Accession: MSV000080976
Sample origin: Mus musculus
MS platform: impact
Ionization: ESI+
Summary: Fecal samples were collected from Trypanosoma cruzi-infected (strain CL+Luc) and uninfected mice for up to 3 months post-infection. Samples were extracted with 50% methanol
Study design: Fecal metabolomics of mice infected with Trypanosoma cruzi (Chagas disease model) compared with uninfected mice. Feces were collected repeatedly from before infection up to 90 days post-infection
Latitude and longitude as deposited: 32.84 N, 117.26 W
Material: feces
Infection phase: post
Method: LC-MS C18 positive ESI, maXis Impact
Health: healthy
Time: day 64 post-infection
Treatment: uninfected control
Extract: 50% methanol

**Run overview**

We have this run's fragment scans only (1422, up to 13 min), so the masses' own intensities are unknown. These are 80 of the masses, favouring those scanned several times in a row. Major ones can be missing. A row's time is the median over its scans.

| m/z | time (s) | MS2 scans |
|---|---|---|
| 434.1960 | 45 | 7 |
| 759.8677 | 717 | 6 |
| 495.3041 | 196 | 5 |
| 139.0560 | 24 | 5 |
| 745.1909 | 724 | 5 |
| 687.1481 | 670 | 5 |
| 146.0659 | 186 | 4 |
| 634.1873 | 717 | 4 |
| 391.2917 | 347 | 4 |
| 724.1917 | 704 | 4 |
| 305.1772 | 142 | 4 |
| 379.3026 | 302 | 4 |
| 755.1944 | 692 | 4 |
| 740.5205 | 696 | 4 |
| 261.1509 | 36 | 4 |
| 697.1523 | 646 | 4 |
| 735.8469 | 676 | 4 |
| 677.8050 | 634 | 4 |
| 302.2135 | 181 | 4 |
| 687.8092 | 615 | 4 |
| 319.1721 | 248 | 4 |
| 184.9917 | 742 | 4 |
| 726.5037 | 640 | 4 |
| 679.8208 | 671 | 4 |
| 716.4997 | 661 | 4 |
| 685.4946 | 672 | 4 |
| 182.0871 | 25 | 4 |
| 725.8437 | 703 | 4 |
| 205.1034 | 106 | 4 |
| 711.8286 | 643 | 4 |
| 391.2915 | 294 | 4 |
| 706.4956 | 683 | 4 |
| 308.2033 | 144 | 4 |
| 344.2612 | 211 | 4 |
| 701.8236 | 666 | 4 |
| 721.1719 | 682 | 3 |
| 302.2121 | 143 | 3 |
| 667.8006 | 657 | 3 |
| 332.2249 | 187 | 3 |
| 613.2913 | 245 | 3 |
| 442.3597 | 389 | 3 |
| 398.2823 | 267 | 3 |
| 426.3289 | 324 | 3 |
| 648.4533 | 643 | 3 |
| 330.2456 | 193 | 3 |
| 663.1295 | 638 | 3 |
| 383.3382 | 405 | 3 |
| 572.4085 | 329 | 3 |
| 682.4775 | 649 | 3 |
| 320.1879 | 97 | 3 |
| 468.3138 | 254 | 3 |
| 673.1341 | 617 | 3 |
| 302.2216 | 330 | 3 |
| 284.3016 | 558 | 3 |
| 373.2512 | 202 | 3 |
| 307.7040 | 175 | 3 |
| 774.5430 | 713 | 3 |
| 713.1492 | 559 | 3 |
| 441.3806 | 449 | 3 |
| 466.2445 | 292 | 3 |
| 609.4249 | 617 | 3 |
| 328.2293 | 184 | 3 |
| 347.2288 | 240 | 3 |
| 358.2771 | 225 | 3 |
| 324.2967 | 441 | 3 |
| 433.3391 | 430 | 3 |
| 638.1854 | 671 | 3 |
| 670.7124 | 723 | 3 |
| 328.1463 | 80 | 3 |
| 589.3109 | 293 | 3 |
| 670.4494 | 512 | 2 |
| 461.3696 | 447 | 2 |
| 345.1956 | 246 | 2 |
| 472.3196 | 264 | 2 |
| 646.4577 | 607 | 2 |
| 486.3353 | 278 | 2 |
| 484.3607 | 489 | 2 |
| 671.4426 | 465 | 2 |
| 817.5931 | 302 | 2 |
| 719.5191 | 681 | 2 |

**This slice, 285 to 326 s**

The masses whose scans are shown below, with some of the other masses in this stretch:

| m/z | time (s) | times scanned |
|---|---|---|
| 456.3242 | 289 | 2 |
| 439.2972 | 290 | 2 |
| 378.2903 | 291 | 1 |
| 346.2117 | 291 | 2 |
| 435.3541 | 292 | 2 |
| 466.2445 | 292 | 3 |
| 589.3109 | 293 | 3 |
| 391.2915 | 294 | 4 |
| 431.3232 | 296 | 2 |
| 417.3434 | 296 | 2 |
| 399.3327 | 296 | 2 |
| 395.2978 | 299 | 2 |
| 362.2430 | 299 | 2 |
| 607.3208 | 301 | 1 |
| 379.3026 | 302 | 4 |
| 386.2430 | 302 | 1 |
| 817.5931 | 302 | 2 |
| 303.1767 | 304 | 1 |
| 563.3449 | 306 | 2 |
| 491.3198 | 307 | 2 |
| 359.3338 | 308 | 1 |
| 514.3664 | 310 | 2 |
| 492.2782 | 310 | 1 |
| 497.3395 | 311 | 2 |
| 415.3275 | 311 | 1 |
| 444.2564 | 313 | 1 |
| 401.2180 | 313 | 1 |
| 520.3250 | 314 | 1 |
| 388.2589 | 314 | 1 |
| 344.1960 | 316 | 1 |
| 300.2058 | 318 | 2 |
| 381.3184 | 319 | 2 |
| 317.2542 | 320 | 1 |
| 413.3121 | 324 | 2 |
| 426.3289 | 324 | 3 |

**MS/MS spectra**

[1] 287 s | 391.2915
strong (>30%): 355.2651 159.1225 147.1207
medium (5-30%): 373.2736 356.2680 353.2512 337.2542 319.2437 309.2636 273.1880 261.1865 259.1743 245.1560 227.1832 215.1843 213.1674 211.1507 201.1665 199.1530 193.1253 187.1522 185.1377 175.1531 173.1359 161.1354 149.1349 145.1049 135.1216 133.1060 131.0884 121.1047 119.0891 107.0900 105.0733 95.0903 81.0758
No formula scored well. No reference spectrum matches.

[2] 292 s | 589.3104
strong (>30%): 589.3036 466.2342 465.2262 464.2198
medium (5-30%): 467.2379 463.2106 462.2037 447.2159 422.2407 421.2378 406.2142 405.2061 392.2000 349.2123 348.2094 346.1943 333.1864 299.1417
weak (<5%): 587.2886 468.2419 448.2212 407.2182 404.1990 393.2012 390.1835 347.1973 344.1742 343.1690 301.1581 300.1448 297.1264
Likely formula C33H40N4O6 ([M+H]+, ion C33H41N4O6+). (p = 0.87). Class: Tetrapyrroles and derivatives.
Assigned peaks: 589.3036 = C33H41N4O6+ (precursor); 466.2342 = C26H32N3O5+; 465.2262 = C28H33O6+; 464.2198 = C26H30N3O5+; 463.2106 = C28H31O6+; 462.2037 = C26H28N3O5+; 447.2159 = C28H31O5+; 406.2142 = C24H28N3O3+; 348.2094 = C22H26N3O+; 346.1943 = C22H24N3O+; 333.1864 = C23H25O2+; 299.1417 = C17H19N2O3+
Possible structures for C33H40N4O6 [M+H]+ (probability): CC=C1C(=CC2=NC(=Cc3[nH]c(CC4NC(=O)C(CC)=C4C)c(C)c3CCC(=O)O)C(CCC(=O)O)=C2C)NC(=O)C1C (in silico) 13%; not listed 87%

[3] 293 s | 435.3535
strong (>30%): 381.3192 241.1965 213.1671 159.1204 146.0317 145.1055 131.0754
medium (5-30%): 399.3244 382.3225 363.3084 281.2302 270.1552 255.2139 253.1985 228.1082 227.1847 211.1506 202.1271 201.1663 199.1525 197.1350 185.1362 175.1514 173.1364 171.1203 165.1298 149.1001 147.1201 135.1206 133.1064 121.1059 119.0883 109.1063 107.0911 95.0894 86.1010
Composition C27H47O4+; not identified further. A better scan would help confirm this. Much of the strong signal is not assigned to this ion.

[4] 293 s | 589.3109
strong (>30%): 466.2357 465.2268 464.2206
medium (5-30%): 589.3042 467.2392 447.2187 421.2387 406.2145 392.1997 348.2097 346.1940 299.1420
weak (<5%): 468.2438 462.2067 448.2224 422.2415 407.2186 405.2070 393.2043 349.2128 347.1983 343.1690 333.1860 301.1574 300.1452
Likely formula C33H40N4O6 ([M+H]+, ion C33H41N4O6+). (p = 0.87).
Assigned peaks: 589.3042 = C33H41N4O6+ (precursor); 466.2357 = C26H32N3O5+; 465.2268 = C28H33O6+; 447.2187 = C28H31O5+; 406.2145 = C24H28N3O3+; 348.2097 = C22H26N3O+; 346.1940 = C22H24N3O+
Possible structures for C33H40N4O6 [M+H]+ (probability): CC=C1C(=CC2=NC(=Cc3[nH]c(CC4NC(=O)C(CC)=C4C)c(C)c3CCC(=O)O)C(CCC(=O)O)=C2C)NC(=O)C1C (in silico) 13%; not listed 87%

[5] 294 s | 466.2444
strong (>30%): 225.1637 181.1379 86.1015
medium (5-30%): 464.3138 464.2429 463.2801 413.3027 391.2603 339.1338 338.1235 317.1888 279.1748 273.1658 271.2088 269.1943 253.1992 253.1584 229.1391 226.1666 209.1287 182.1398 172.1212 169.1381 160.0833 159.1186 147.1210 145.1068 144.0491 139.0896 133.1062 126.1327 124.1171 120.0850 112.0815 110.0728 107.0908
No formula scored well. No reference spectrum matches.

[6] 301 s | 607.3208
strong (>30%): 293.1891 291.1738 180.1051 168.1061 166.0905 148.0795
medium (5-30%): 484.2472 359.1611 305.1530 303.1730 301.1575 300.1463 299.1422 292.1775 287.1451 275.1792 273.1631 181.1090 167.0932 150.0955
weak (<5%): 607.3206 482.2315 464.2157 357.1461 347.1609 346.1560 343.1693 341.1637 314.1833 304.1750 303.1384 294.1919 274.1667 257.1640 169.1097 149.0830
Best ion formula, uncertain: C33H43N4O7+.

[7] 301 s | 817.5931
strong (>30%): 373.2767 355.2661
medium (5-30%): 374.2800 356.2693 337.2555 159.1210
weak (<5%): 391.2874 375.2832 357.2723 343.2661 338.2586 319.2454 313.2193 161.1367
Composition C48H81O10+; not identified further. A better scan would help confirm this. (p = 0.94).
Assigned peaks: 373.2767 = C24H37O3+; 355.2661 = C24H35O2+; 337.2555 = C24H33O+

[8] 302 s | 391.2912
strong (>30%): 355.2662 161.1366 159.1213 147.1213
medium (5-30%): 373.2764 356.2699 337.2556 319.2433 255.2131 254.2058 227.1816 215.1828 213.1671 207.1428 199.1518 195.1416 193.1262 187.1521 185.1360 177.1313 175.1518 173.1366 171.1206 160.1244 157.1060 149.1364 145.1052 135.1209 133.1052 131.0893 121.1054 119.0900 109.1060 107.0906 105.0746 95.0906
Formula candidates: C21H43O4S+ 0.10. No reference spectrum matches.

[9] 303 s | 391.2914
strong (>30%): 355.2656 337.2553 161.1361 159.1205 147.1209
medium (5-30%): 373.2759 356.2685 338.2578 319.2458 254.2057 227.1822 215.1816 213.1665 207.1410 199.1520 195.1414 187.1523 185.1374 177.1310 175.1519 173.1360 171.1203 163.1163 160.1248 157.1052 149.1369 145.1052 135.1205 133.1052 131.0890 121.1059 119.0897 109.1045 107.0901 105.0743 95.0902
Formula candidates: C21H43O4S+ 0.09. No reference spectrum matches.

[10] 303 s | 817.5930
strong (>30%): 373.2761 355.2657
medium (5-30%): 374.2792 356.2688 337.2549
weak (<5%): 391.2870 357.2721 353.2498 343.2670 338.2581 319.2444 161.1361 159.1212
Best ion formula, uncertain: C48H81O10+. A better scan would help confirm this. (p = 0.90).
Assigned peaks: 391.2870 = C24H39O4+; 373.2761 = C24H37O3+; 355.2657 = C24H35O2+; 337.2549 = C24H33O+

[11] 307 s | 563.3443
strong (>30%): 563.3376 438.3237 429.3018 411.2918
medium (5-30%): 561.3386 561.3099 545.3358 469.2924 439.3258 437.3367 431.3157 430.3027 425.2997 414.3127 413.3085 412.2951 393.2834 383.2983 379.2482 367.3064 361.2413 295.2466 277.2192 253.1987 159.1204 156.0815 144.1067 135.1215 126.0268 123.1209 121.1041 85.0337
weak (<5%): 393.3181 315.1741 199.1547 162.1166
Best ion formula, uncertain: C27H51N2O8S+. A better scan would help confirm this. (p = 0.53).
Assigned peaks: 563.3376 = C27H51N2O8S+ (precursor); 469.2924 = C24H41N2O7+; 429.3018 = C22H41N2O6+; 413.3085 = C24H45O3S+; 367.3064 = C23H43OS+; 361.2413 = C19H37O4S+; 315.1741 = C15H27N2O3S+; 159.1204 = C9H19S+; 156.0815 = C11H10N+

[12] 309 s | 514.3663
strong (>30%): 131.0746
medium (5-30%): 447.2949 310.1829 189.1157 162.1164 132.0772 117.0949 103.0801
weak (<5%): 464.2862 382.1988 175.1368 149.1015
Best ion formula, uncertain: C24H52NO10+. A better scan would help confirm this. (p = 0.61).
Assigned peaks: 447.2949 = C23H43O8+

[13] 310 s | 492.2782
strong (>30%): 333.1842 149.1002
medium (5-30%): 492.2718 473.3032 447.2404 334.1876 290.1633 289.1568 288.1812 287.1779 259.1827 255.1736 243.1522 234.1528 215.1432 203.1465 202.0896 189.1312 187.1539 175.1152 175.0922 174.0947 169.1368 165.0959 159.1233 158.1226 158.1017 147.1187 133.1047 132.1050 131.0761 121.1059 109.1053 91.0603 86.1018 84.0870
No formula scored well. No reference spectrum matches.

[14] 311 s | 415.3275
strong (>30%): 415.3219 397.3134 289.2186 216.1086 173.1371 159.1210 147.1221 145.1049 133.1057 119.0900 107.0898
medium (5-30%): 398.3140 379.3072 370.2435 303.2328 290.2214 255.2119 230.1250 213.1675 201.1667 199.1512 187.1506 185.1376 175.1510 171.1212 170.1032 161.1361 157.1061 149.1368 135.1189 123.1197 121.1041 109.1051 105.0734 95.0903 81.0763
Losses from the precursor: 2 H2O to 379.3072. No formula scored well. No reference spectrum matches.

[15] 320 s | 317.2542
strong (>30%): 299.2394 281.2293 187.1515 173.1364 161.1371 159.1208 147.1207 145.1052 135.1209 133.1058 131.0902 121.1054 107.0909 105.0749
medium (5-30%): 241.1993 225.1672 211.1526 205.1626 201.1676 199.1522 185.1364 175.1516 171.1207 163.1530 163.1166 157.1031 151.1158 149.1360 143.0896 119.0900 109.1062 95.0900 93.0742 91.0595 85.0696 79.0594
Formula candidates: C18H37O2S+ 0.32. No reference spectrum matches.

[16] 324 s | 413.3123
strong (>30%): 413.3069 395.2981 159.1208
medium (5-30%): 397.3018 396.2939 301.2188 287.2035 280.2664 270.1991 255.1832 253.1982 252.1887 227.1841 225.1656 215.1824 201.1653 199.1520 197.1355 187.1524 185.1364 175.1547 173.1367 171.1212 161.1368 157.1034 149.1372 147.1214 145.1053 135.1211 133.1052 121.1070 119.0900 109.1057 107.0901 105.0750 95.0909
Formula candidates: C24H45O3S+ 0.13. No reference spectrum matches.

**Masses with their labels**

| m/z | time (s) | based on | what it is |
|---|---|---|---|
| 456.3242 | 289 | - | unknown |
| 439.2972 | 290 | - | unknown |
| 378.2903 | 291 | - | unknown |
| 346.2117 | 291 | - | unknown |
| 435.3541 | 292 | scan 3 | probably C27H47O4+ (the spectrum may be mixed) |
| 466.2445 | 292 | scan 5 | unknown |
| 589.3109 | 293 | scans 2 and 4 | probably C33H40N4O6 [M+H]+ |
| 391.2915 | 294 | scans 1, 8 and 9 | unknown |
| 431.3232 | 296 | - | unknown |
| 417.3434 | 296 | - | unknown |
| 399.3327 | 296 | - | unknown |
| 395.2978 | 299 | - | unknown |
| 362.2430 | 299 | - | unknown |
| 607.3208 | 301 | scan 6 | tentatively C33H43N4O7+ |
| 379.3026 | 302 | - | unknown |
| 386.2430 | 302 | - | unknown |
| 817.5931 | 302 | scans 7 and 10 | probably C48H81O10+ |
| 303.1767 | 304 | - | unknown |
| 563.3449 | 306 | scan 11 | tentatively C27H51N2O8S+ |
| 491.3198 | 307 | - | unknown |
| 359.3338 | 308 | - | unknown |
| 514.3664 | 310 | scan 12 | tentatively C24H52NO10+ |
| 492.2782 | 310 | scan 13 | unknown |
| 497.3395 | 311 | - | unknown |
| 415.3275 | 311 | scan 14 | unknown |
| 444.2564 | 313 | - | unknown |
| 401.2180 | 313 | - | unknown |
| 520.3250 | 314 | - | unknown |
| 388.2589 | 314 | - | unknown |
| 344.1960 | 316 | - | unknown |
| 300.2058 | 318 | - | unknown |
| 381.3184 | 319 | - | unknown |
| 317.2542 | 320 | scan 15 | unknown |
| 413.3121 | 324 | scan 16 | unknown |
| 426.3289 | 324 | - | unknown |